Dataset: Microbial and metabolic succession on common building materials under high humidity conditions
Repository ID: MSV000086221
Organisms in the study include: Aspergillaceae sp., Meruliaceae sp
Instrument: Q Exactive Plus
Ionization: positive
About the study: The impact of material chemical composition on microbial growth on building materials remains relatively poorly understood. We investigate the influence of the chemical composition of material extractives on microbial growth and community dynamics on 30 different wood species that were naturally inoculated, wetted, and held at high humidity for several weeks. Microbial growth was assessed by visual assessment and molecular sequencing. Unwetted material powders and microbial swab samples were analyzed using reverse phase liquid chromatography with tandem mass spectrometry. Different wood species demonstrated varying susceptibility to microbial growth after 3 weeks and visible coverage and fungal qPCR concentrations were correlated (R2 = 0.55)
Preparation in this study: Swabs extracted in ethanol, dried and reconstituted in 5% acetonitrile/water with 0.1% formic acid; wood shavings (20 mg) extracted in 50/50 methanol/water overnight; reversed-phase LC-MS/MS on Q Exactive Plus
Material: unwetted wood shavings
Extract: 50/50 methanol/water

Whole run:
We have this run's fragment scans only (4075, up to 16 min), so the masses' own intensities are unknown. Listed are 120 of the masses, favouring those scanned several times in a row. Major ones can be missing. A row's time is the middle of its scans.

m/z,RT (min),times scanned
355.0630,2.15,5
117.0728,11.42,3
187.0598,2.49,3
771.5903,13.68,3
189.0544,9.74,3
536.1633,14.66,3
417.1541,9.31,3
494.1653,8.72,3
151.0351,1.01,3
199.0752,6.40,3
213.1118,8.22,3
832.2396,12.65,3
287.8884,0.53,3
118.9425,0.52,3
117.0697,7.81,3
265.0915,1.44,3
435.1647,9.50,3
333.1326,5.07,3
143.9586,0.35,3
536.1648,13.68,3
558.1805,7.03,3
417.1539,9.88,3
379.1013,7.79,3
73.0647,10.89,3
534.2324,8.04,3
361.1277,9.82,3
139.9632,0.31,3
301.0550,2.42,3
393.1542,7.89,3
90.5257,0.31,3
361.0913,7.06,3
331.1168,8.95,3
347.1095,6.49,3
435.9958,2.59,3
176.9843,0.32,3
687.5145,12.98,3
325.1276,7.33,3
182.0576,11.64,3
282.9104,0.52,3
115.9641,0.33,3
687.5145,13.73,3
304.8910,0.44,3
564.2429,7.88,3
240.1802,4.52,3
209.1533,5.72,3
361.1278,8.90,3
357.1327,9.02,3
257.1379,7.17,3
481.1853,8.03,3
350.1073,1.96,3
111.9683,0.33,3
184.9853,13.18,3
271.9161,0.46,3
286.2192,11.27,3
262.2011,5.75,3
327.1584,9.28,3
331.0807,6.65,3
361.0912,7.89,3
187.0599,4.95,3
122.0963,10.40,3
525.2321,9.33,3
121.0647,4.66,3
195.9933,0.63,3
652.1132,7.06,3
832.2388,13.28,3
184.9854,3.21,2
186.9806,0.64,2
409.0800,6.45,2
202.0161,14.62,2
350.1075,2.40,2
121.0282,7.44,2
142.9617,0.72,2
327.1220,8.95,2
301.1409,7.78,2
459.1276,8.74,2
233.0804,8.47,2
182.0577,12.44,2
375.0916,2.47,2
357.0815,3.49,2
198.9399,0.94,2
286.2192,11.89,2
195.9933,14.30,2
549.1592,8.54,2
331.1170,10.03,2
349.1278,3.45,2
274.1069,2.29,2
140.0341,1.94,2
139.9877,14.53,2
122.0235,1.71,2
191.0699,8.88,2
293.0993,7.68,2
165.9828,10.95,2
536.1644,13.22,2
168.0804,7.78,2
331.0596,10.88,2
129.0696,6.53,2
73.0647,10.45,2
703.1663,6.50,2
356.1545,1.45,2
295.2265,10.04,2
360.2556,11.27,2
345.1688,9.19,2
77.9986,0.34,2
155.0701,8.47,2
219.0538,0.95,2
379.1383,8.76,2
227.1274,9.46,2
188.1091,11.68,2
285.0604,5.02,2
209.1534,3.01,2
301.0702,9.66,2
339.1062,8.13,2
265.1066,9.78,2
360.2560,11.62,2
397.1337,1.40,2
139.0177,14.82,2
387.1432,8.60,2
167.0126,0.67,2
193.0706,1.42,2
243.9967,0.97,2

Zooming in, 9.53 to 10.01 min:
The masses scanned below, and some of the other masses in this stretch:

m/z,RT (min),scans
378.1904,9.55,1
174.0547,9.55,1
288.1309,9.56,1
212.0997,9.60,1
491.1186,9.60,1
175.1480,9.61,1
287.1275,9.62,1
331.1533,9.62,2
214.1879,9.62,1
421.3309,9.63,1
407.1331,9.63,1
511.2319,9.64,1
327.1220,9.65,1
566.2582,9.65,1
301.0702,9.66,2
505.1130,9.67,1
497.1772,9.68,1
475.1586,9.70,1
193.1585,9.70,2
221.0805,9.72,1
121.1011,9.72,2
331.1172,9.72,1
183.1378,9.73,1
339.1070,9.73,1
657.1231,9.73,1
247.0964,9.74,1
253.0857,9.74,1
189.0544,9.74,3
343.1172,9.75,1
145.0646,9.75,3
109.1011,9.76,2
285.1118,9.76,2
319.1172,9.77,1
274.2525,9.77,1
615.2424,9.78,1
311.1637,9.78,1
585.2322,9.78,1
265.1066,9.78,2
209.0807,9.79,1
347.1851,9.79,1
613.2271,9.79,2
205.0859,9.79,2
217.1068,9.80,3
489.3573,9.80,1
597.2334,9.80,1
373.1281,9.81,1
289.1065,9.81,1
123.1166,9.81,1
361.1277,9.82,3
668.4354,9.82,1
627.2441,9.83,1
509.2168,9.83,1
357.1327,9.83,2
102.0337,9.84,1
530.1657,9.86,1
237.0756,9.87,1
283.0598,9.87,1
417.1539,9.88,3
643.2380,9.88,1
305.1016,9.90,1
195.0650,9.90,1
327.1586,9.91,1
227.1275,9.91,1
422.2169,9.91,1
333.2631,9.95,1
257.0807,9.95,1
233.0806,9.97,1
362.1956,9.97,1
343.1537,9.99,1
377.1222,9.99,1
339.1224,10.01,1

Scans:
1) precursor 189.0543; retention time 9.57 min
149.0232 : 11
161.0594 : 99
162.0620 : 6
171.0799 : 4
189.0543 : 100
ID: The ion is C11H9O3+.
Peak formulas, by exact mass: 149.0232 C8H5O3+ (loss of C3H4) | 161.0594 C10H9O2+ (loss of CO) | 189.0543 C11H9O3+ (precursor)

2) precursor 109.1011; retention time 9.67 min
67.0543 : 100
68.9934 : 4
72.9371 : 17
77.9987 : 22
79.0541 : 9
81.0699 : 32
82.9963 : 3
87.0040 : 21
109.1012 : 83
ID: The ion is C8H13+.
Peak formulas, by exact mass: 67.0543 C5H7+ (loss of C3H6) | 79.0541 C6H7+ (loss of C2H6) | 81.0699 C6H9+ (loss of C2H4) | 109.1012 C8H13+ (precursor)

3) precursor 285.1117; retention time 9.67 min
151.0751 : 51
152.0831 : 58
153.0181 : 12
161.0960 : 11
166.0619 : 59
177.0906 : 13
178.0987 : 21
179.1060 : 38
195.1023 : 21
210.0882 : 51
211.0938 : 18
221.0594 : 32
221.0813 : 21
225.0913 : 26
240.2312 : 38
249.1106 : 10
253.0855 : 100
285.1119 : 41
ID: The ion is C17H17O4+.
Peak formulas, by exact mass: 151.0751 C9H11O2+ | 152.0831 C9H12O2+• | 153.0181 C7H5O4+ | 161.0960 C11H13O+ | 166.0619 C9H10O3+• | 177.0906 C11H13O2+ | 178.0987 C11H14O2+• | 210.0882 C11H14O4+• | 221.0594 C15H9O2+ | 221.0813 C12H13O4+ (loss of C5H4) | 225.0913 C15H13O2+ (loss of C2H4O2) | 253.0855 C16H13O3+ (loss of CH4O) | 285.1119 C17H17O4+ (precursor)

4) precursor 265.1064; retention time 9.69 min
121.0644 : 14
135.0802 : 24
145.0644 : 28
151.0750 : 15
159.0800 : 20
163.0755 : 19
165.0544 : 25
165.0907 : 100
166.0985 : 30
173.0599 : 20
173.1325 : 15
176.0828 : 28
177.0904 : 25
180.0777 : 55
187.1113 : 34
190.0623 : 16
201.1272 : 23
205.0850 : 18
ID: The ion is C14H17O5+.
Peak formulas, by exact mass: 121.0644 C8H9O+ | 135.0802 C9H11O+ | 145.0644 C10H9O+ | 151.0750 C9H11O2+ | 159.0800 C11H11O+ | 163.0755 C10H11O2+ | 165.0544 C9H9O3+ | 165.0907 C10H13O2+ | 166.0985 C10H14O2+• | 173.0599 C11H9O2+ (loss of C3H8O3) | 176.0828 C11H12O2+• | 177.0904 C11H13O2+ (loss of C3H4O3) | 180.0777 C10H12O3+• | 187.1113 C13H15O+ (loss of CH2O4) | 190.0623 C11H10O3+• | 205.0850 C12H13O3+ (loss of C2H4O2)

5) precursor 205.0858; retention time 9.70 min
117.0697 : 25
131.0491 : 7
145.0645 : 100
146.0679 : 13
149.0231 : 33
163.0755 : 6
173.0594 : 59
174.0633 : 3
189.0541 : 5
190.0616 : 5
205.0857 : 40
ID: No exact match. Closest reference: Sinapyl alcohol, COc1cc(C=CCO)cc(OC)c1O ([M+H-H2O]+ 193.0859), shifted by +12.0000 (+C). That gives C12H13O3+. Treat the relationship as a lead only.
Peak formulas, by exact mass: 131.0491 C9H7O+ (loss of C3H6O2) | 145.0645 C10H9O+ (loss of C2H4O2) | 173.0594 C11H9O2+ (loss of CH4O) | 205.0857 C12H13O3+ (precursor)

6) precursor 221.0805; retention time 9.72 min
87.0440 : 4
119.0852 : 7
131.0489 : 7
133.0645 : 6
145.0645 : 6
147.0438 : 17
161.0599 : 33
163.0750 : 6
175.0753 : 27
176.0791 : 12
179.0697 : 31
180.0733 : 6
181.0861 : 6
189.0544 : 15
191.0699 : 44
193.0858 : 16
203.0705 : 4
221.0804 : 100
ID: The ion is C12H13O4+.
Peak formulas, by exact mass: 87.0440 C4H7O2+ | 119.0852 C9H11+ | 131.0489 C9H7O+ (loss of C3H6O3) | 133.0645 C9H9O+ (loss of C3H4O3) | 145.0645 C10H9O+ (loss of C2H4O3) | 147.0438 C9H7O2+ (loss of C3H6O2) | 161.0599 C10H9O2+ (loss of C2H4O2) | 163.0750 C10H11O2+ (loss of C2H2O2) | 175.0753 C11H11O2+ (loss of CH2O2) | 179.0697 C10H11O3+ (loss of C2H2O) | 189.0544 C11H9O3+ (loss of CH4O) | 191.0699 C11H11O3+ (loss of CH2O) | 193.0858 C11H13O3+ (loss of CO) | 203.0705 C12H11O3+ (loss of H2O) | 221.0804 C12H13O4+ (precursor)

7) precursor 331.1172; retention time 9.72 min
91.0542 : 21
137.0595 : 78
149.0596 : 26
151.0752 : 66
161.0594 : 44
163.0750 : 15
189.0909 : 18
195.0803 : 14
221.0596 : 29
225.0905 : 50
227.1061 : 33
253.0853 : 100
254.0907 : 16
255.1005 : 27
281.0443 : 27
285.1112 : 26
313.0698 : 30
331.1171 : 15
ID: Ion C18H19O6+, likely [M+H]+ of C18H18O6; structure open.
Peak formulas, by exact mass: 91.0542 C7H7+ | 137.0595 C8H9O2+ | 149.0596 C9H9O2+ | 151.0752 C9H11O2+ | 161.0594 C10H9O2+ | 163.0750 C10H11O2+ | 189.0909 C12H13O2+ | 195.0803 C14H11O+ | 221.0596 C15H9O2+ | 225.0905 C15H13O2+ | 227.1061 C15H15O2+ | 253.0853 C16H13O3+ (loss of C2H6O3) | 255.1005 C16H15O3+ (loss of C2H4O3) | 285.1112 C17H17O4+ (loss of CH2O2) | 331.1171 C18H19O6+ (precursor)
Candidates for C18H18O6 [M+H]+, with the chance of each: 0.11 3,4-bis(4-hydroxy-3-methoxyphenyl)oxolan-2-one, COc1cc(C2COC(=O)C2c2ccc(O)c(OC)c2)ccc1O | 0.07 Ficusal, COc1cc(C2Oc3c(OC)cc(C=O)cc3C2CO)ccc1O | 0.05 COc1cc(O)cc(C2Oc3c(OC)cc(C=O)cc3C2CO)c1 | 0.77 none of these

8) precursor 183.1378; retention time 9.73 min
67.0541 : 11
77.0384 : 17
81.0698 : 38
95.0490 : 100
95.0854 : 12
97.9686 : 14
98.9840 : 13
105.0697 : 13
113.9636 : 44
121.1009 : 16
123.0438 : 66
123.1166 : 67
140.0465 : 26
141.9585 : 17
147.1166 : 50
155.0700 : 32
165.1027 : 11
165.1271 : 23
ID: The ion is C11H19O2+. This ion alone may not settle the call.
Peak formulas, by exact mass: 67.0541 C5H7+ | 77.0384 C6H5+ | 81.0698 C6H9+ | 95.0490 C6H7O+ (loss of C5H12O) | 95.0854 C7H11+ (loss of C4H8O2) | 105.0697 C8H9+ | 121.1009 C9H13+ (loss of C2H6O2) | 123.1166 C9H15+ (loss of C2H4O2) | 147.1166 C11H15+ (loss of 2 H2O) | 165.1271 C11H17O+ (loss of H2O)

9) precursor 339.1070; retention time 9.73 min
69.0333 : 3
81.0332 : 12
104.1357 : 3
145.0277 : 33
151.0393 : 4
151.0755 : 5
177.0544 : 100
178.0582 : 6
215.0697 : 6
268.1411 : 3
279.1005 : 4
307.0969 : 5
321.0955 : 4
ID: Tentatively HY-N2723, COc1cc(C=CC(=O)OCC2OC(O)C(O)C(O)C2O)ccc1O or a related isomer (C16H20O9, [M+H-H2O]+).
Peak formulas, by exact mass: 81.0332 C5H5O+ | 145.0277 C9H5O2+ | 151.0755 C9H11O2+ | 177.0544 C10H9O3+ | 215.0697 C13H11O3+
Candidates for C16H20O9 [M+H-H2O]+, with the chance of each: 0.19 HY-N2723, COc1cc(C=CC(=O)OCC2OC(O)C(O)C(O)C2O)ccc1O | 0.14 Feruloyl Hexoside, COc1cc(C=CC(=O)OC2OC(CO)C(O)C(O)C2O)ccc1O | 0.67 none of these

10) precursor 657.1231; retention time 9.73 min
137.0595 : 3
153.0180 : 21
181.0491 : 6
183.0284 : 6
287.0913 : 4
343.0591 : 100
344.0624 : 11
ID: Ion formula probably C34H25O14+.
Peak formulas, by exact mass: 153.0180 C7H5O4+ | 181.0491 C9H9O4+ | 183.0284 C8H7O5+ | 287.0913 C16H15O5+ | 343.0591 C21H11O5+

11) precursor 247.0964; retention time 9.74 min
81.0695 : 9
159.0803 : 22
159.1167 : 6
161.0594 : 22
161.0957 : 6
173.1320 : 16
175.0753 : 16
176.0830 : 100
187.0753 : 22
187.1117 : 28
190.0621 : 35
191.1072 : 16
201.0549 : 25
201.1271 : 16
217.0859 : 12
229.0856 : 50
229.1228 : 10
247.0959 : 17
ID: The ion is C14H15O4+.
Peak formulas, by exact mass: 81.0695 C6H9+ | 159.0803 C11H11O+ (loss of C3H4O3) | 159.1167 C12H15+ (loss of C2O4) | 161.0594 C10H9O2+ (loss of C4H6O2) | 161.0957 C11H13O+ (loss of C3H2O3) | 175.0753 C11H11O2+ (loss of C3H4O2) | 176.0830 C11H12O2+• | 187.0753 C12H11O2+ (loss of C2H4O2) | 190.0621 C11H10O3+• | 191.1072 C12H15O2+ (loss of C2O2) | 201.0549 C12H9O3+ (loss of C2H6O) | 217.0859 C13H13O3+ (loss of CH2O) | 229.0856 C14H13O3+ (loss of H2O) | 247.0959 C14H15O4+ (precursor)

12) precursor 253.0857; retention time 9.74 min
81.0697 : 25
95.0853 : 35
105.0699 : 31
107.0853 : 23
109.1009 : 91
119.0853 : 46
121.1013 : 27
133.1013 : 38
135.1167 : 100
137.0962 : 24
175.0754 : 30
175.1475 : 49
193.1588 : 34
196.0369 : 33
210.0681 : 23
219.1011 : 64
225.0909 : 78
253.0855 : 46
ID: Ion formula probably C16H13O3+.

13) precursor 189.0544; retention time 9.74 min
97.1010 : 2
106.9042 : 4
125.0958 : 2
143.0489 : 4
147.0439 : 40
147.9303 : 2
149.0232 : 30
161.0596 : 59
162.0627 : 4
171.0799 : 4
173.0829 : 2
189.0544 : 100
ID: The ion is C11H9O3+.
Peak formulas, by exact mass: 143.0489 C10H7O+ (loss of CH2O2) | 147.0439 C9H7O2+ (loss of C2H2O) | 149.0232 C8H5O3+ (loss of C3H4) | 161.0596 C10H9O2+ (loss of CO) | 189.0544 C11H9O3+ (precursor)

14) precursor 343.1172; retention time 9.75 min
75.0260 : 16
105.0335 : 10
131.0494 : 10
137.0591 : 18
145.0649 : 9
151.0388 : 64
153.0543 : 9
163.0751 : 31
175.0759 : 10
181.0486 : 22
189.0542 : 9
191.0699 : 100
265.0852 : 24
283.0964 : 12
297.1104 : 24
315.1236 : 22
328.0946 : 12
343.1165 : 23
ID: The ion is C19H19O6+.
Peak formulas, by exact mass: 105.0335 C7H5O+ | 131.0494 C9H7O+ | 137.0591 C8H9O2+ | 145.0649 C10H9O+ | 151.0388 C8H7O3+ | 153.0543 C8H9O3+ | 163.0751 C10H11O2+ | 175.0759 C11H11O2+ | 181.0486 C9H9O4+ | 189.0542 C11H9O3+ | 191.0699 C11H11O3+ | 265.0852 C17H13O3+ (loss of C2H6O3) | 283.0964 C17H15O4+ (loss of C2H4O2) | 328.0946 C18H16O6+• | 343.1165 C19H19O6+ (precursor)

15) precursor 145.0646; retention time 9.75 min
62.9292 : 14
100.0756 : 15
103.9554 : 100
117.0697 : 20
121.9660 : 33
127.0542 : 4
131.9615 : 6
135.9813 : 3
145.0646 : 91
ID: The ion is C10H9O+. A better scan would help confirm this. Some main peaks are unassigned, so the spectrum may be mixed.

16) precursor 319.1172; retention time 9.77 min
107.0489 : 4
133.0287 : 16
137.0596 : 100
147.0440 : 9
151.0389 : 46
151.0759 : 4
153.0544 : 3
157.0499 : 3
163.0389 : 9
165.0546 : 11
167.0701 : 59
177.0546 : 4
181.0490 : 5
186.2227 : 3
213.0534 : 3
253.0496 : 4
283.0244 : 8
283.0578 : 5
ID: Ion C17H19O6+, likely [M+H]+ of C17H18O6; structure open.
Peak formulas, by exact mass: 133.0287 C8H5O2+ | 137.0596 C8H9O2+ | 147.0440 C9H7O2+ | 151.0389 C8H7O3+ | 163.0389 C9H7O3+ | 165.0546 C9H9O3+ | 167.0701 C9H11O3+ | 181.0490 C9H9O4+ | 253.0496 C15H9O4+

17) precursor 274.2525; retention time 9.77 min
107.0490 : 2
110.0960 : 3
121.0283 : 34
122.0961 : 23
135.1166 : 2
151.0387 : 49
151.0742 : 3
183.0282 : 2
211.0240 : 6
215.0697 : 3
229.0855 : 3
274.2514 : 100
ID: The ion is C19H32N+. A better scan would help confirm this.

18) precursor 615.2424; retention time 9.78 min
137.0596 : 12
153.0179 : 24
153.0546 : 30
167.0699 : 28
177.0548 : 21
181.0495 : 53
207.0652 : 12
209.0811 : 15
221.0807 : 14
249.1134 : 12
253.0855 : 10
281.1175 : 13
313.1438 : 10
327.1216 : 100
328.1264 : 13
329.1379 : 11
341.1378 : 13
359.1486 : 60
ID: Ion C32H39O12+, likely [M+H]+ of C32H38O12; structure open.
Peak formulas, by exact mass: 137.0596 C8H9O2+ | 153.0179 C7H5O4+ | 153.0546 C8H9O3+ | 167.0699 C9H11O3+ | 177.0548 C10H9O3+ | 181.0495 C9H9O4+ | 207.0652 C11H11O4+ | 209.0811 C11H13O4+ | 221.0807 C12H13O4+ | 253.0855 C16H13O3+ | 281.1175 C18H17O3+ | 313.1438 C19H21O4+ | 327.1216 C19H19O5+ | 329.1379 C19H21O5+ | 341.1378 C20H21O5+ | 359.1486 C20H23O6+

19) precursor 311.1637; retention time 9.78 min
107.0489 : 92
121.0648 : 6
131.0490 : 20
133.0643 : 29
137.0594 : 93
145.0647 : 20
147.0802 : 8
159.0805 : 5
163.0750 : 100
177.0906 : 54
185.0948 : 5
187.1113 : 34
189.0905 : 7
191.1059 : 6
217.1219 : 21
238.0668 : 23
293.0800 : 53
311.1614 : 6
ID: The ion is C20H23O3+.
Peak formulas, by exact mass: 107.0489 C7H7O+ | 121.0648 C8H9O+ | 131.0490 C9H7O+ | 133.0643 C9H9O+ | 137.0594 C8H9O2+ | 145.0647 C10H9O+ | 147.0802 C10H11O+ | 159.0805 C11H11O+ | 163.0750 C10H11O2+ | 177.0906 C11H13O2+ | 187.1113 C13H15O+ | 189.0905 C12H13O2+ | 191.1059 C12H15O2+ | 217.1219 C14H17O2+ (loss of C6H6O) | 311.1614 C20H23O3+ (precursor)

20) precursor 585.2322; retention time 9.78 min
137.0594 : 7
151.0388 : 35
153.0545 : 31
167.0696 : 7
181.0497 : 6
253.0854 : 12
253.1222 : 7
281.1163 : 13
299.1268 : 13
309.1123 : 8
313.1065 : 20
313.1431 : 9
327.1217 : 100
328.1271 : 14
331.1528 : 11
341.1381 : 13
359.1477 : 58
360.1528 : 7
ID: Ion C31H37O11+, likely [M+H]+ of C31H36O11; structure open.
Peak formulas, by exact mass: 137.0594 C8H9O2+ | 151.0388 C8H7O3+ | 153.0545 C8H9O3+ | 167.0696 C9H11O3+ | 181.0497 C9H9O4+ | 253.0854 C16H13O3+ | 253.1222 C17H17O2+ | 281.1163 C18H17O3+ | 299.1268 C18H19O4+ | 309.1123 C19H17O4+ | 313.1065 C18H17O5+ | 313.1431 C19H21O4+ | 327.1217 C19H19O5+ | 331.1528 C19H23O5+ | 341.1381 C20H21O5+ | 359.1477 C20H23O6+
Candidates for C31H36O11 [M+H]+, with the chance of each: 0.17 COc1cc(C(=O)C(CO)Oc2c(OC)cc(C3Oc4c(OC)cc(CCCO)cc4C3CO)cc2OC)ccc1O (in silico) | 0.03 COC1=CC2(C=C(OC)C1=O)C(CO)C(c1ccc(O)c(OC)c1)OC2C(CO)Oc1ccc(C=CCO)cc1OC | 0.80 none of these

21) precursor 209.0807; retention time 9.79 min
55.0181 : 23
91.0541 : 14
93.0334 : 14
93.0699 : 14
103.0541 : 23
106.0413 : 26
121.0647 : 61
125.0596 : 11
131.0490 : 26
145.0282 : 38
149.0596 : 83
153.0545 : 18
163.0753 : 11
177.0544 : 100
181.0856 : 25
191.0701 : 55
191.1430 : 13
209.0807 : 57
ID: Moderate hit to Sinapaldehyde, COc1cc(C=CC=O)cc(OC)c1O; C11H12O4 as [M+H]+. The formula is firmer than the structure.
Peak formulas, by exact mass: 55.0181 C3H3O+ | 91.0541 C7H7+ | 93.0699 C7H9+ | 103.0541 C8H7+ | 121.0647 C8H9O+ (loss of C3H4O3) | 131.0490 C9H7O+ (loss of C2H6O3) | 145.0282 C9H5O2+ | 149.0596 C9H9O2+ (loss of C2H4O2) | 153.0545 C8H9O3+ (loss of C3H4O) | 177.0544 C10H9O3+ (loss of CH4O) | 191.0701 C11H11O3+ (loss of H2O) | 209.0807 C11H13O4+ (precursor)

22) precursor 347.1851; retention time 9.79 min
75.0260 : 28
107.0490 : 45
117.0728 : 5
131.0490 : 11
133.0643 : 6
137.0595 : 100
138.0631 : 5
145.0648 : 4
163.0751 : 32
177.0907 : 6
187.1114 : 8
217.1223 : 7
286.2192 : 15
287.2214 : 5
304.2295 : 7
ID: Ion C20H27O5+, likely [M+H]+ of C20H26O5; structure open.
Peak formulas, by exact mass: 107.0490 C7H7O+ | 131.0490 C9H7O+ | 133.0643 C9H9O+ | 137.0595 C8H9O2+ | 145.0648 C10H9O+ | 163.0751 C10H11O2+ | 177.0907 C11H13O2+ | 187.1114 C13H15O+ | 217.1223 C14H17O2+
Candidates for C20H26O5 [M+H]+, with the chance of each: 0.21 COc1cc(CCC(O)CC(O)CCc2ccc(O)cc2)ccc1O | 0.03 COc1cc(CC(C)OC(C)Cc2ccc(O)c(OC)c2)ccc1O | 0.76 none of these

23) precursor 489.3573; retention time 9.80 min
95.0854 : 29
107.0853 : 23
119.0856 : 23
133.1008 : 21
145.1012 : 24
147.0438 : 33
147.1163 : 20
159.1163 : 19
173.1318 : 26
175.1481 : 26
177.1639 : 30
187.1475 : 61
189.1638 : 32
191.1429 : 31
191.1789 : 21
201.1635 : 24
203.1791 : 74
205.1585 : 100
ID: The ion is C30H49O5+.
Peak formulas, by exact mass: 95.0854 C7H11+ | 107.0853 C8H11+ | 119.0856 C9H11+ | 133.1008 C10H13+ | 145.1012 C11H13+ | 147.0438 C9H7O2+ | 147.1163 C11H15+ | 159.1163 C12H15+ | 173.1318 C13H17+ | 175.1481 C13H19+ | 177.1639 C13H21+ | 187.1475 C14H19+ | 189.1638 C14H21+ | 191.1429 C13H19O+ | 191.1789 C14H23+ | 201.1635 C15H21+ | 203.1791 C15H23+ | 205.1585 C14H21O+

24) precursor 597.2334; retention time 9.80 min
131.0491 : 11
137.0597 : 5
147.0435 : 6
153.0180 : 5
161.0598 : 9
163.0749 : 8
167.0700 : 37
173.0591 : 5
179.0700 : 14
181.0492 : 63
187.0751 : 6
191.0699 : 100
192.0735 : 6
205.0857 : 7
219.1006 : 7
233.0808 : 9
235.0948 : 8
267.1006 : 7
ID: Appears at about the same time as scan 18, and together they fit one molecule, C32H38O12, as [M+H]+ there and [M+H-H2O]+ here. The ion is then C32H37O11+.
Peak formulas, by exact mass: 131.0491 C9H7O+ | 137.0597 C8H9O2+ | 161.0598 C10H9O2+ | 163.0749 C10H11O2+ | 167.0700 C9H11O3+ | 173.0591 C11H9O2+ | 179.0700 C10H11O3+ | 181.0492 C9H9O4+ | 187.0751 C12H11O2+ | 191.0699 C11H11O3+ | 205.0857 C12H13O3+ | 219.1006 C13H15O3+ | 233.0808 C13H13O4+ | 267.1006 C17H15O3+

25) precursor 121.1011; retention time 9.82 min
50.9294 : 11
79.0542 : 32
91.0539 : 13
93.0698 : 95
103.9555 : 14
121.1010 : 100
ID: The ion is C9H13+.
Peak formulas, by exact mass: 79.0542 C6H7+ (loss of C3H6) | 91.0539 C7H7+ (loss of C2H6) | 93.0698 C7H9+ (loss of C2H4) | 121.1010 C9H13+ (precursor)

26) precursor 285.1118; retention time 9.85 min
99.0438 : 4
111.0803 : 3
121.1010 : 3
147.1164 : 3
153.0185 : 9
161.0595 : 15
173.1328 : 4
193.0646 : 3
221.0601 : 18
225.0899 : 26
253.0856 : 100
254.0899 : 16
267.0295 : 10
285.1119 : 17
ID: The ion is C17H17O4+.
Peak formulas, by exact mass: 153.0185 C7H5O4+ | 161.0595 C10H9O2+ | 221.0601 C15H9O2+ | 225.0899 C15H13O2+ (loss of C2H4O2) | 253.0856 C16H13O3+ (loss of CH4O) | 285.1119 C17H17O4+ (precursor)

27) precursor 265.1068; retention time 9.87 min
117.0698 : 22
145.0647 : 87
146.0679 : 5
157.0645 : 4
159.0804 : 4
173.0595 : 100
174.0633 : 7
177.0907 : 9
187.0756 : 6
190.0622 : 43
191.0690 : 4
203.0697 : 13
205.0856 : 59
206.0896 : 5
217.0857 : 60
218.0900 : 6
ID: The ion is C14H17O5+.
Peak formulas, by exact mass: 117.0698 C9H9+ | 145.0647 C10H9O+ | 159.0804 C11H11O+ | 173.0595 C11H9O2+ (loss of C3H8O3) | 177.0907 C11H13O2+ (loss of C3H4O3) | 187.0756 C12H11O2+ (loss of C2H6O3) | 190.0622 C11H10O3+• | 203.0697 C12H11O3+ (loss of C2H6O2) | 205.0856 C12H13O3+ (loss of C2H4O2) | 217.0857 C13H13O3+ (loss of CH4O2)

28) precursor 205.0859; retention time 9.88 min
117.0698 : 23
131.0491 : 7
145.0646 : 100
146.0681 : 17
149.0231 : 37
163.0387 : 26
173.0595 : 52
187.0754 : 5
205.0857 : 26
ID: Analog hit: Sinapyl alcohol | COc1cc(C=CCO)cc(OC)c1O | [M+H-H2O]+ | delta +12.0000 | +C. Ion formula C12H13O3+. The scaffold is a hypothesis.
Peak formulas, by exact mass: 131.0491 C9H7O+ (loss of C3H6O2) | 145.0646 C10H9O+ (loss of C2H4O2) | 163.0387 C9H7O3+ (loss of C3H6) | 173.0595 C11H9O2+ (loss of CH4O) | 205.0857 C12H13O3+ (precursor)

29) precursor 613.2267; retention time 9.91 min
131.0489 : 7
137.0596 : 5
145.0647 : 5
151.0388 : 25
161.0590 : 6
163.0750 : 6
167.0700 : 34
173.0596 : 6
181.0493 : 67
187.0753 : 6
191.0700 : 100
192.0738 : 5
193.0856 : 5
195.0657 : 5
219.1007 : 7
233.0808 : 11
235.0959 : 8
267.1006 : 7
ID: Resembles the [M+H]+ spectrum of HDPP-syringaresinol (COc1cc(C(=O)C(CO)Oc2c(OC)cc(C3OCC4C(c5cc(OC)c(O)c(OC)c5)OCC34)cc2OC)cc(OC)c1O, m/z 643.2385); the precursor differs by -CH2O. So [M+H]+ of C32H36O12.
Peak formulas, by exact mass: 131.0489 C9H7O+ | 137.0596 C8H9O2+ | 145.0647 C10H9O+ | 151.0388 C8H7O3+ | 161.0590 C10H9O2+ | 163.0750 C10H11O2+ | 167.0700 C9H11O3+ | 173.0596 C11H9O2+ | 181.0493 C9H9O4+ | 187.0753 C12H11O2+ | 191.0700 C11H11O3+ | 193.0856 C11H13O3+ | 195.0657 C10H11O4+ | 219.1007 C13H15O3+ | 233.0808 C13H13O4+ | 235.0959 C13H15O4+ | 267.1006 C17H15O3+

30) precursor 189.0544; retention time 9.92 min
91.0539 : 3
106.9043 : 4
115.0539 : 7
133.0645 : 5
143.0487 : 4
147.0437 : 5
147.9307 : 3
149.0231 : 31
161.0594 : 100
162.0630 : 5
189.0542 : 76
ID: The ion is C11H9O3+.
Peak formulas, by exact mass: 115.0539 C9H7+ (loss of C2H2O3) | 133.0645 C9H9O+ (loss of C2O2) | 143.0487 C10H7O+ (loss of CH2O2) | 147.0437 C9H7O2+ (loss of C2H2O) | 149.0231 C8H5O3+ (loss of C3H4) | 161.0594 C10H9O2+ (loss of CO) | 189.0542 C11H9O3+ (precursor)

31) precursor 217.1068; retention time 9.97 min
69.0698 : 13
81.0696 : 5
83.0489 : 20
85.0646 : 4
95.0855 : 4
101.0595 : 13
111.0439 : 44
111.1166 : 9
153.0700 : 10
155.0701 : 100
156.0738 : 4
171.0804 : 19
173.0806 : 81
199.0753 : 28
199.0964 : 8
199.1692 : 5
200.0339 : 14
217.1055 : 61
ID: The ion is C10H17O5+.
Peak formulas, by exact mass: 69.0698 C5H9+ | 81.0696 C6H9+ | 83.0489 C5H7O+ | 85.0646 C5H9O+ | 95.0855 C7H11+ | 101.0595 C5H9O2+ | 111.0439 C6H7O2+ | 111.1166 C8H15+ | 155.0701 C8H11O3+ (loss of C2H6O2) | 173.0806 C8H13O4+ (loss of C2H4O) | 199.0964 C10H15O4+ (loss of H2O) | 217.1055 C10H17O5+ (precursor)
Candidates, with the chance of each: 0.13 Lactone G (AA-DEG), O=C1CCCCC(=O)OCCOCCO1 as [M+H]+ | 0.10 bis(2-hydroxyethyl) hexanedioate, O=C(CCCCC(=O)OCCO)OCCO as [M+H-H2O]+ | 0.77 none of these

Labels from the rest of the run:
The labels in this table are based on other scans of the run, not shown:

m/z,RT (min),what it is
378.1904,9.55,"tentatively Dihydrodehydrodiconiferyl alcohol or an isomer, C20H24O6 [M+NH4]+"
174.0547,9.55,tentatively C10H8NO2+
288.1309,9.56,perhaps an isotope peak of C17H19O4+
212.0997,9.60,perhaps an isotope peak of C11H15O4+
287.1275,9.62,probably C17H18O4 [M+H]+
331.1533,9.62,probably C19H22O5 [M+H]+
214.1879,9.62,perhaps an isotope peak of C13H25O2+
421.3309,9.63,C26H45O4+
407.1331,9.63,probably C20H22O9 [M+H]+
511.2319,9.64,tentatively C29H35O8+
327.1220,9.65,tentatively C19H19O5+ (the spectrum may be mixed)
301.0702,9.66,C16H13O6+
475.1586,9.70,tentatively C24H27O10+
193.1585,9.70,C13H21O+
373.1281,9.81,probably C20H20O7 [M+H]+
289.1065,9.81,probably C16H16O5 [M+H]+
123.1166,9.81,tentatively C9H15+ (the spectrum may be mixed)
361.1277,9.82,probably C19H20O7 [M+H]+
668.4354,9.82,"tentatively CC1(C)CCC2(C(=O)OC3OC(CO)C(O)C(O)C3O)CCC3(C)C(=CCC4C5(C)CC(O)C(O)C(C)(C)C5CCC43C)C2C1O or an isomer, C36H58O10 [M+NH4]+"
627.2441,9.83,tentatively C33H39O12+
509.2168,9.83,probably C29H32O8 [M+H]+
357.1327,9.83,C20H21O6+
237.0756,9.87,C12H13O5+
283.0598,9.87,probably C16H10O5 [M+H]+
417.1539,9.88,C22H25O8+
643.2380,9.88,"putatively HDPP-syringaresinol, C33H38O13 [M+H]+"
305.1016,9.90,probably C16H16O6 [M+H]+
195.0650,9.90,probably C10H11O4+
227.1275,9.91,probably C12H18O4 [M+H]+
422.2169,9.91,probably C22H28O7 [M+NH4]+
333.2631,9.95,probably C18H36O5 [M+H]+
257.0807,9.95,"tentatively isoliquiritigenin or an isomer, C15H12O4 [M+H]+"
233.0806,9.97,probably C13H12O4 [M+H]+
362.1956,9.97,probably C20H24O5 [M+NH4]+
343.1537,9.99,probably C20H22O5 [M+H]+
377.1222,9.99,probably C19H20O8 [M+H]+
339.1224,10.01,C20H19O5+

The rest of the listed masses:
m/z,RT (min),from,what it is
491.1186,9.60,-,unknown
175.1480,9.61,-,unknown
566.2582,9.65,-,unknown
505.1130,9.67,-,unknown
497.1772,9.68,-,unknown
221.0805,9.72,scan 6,C12H13O4+
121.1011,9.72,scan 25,C9H13+
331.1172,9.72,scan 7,probably C18H18O6 [M+H]+
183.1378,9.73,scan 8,probably C11H19O2+
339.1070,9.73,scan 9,"tentatively HY-N2723 or an isomer, C16H20O9 [M+H-H2O]+"
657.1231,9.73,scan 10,tentatively C34H25O14+
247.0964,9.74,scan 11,C14H15O4+
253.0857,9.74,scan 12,tentatively C16H13O3+
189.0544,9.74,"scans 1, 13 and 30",C11H9O3+
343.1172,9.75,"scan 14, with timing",probably [M+H-H2O]+ of the molecule that gives 361.1277 (C19H20O7)
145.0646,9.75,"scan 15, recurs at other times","probably C10H9O+ (the spectrum may be mixed) (perhaps background, or a peak's tail)"
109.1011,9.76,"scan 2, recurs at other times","C8H13+ (perhaps background, or a peak's tail)"
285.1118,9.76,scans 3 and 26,C17H17O4+
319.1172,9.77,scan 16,probably C17H18O6 [M+H]+
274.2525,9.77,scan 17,probably C19H32N+
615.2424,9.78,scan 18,probably C32H38O12 [M+H]+
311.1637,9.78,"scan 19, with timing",probably [M+H-2H2O]+ of the molecule that gives 347.1851 (C20H26O5)
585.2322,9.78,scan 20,probably C31H36O11 [M+H]+
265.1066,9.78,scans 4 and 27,C14H17O5+
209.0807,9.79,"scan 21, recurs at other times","tentatively Sinapaldehyde or an isomer, C11H12O4 [M+H]+ (perhaps background, or a peak's tail)"
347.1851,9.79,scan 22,probably C20H26O5 [M+H]+
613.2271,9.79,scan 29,probably C32H36O12 [M+H]+
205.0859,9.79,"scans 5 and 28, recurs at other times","C12H13O3+ (perhaps background, or a peak's tail)"
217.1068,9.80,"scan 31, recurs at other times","C10H17O5+ (perhaps background, or a peak's tail)"
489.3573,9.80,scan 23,C30H49O5+
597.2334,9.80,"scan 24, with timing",probably [M+H-H2O]+ of the molecule that gives 615.2424 (C32H38O12)
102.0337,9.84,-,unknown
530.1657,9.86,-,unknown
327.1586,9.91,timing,probably [M+H-H2O]+ of the molecule that gives 362.1956 (C20H24O5)

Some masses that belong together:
- At 9.78 min, 2 masses probably come from one molecule, C32H38O12: 615.2424 [M+H]+ and 597.2334 [M+H-H2O]+.
- At 9.79 min, 2 masses probably come from one molecule, C20H26O5: 347.1851 [M+H]+ and 311.1637 [M+H-2H2O]+.
- At 9.82 min, 2 masses probably come from one molecule, C19H20O7: 361.1277 [M+H]+ and 343.1172 [M+H-H2O]+.
- At 9.97 min, 2 masses probably come from one molecule, C20H24O5: 362.1956 [M+NH4]+ and 327.1586 [M+H-H2O]+.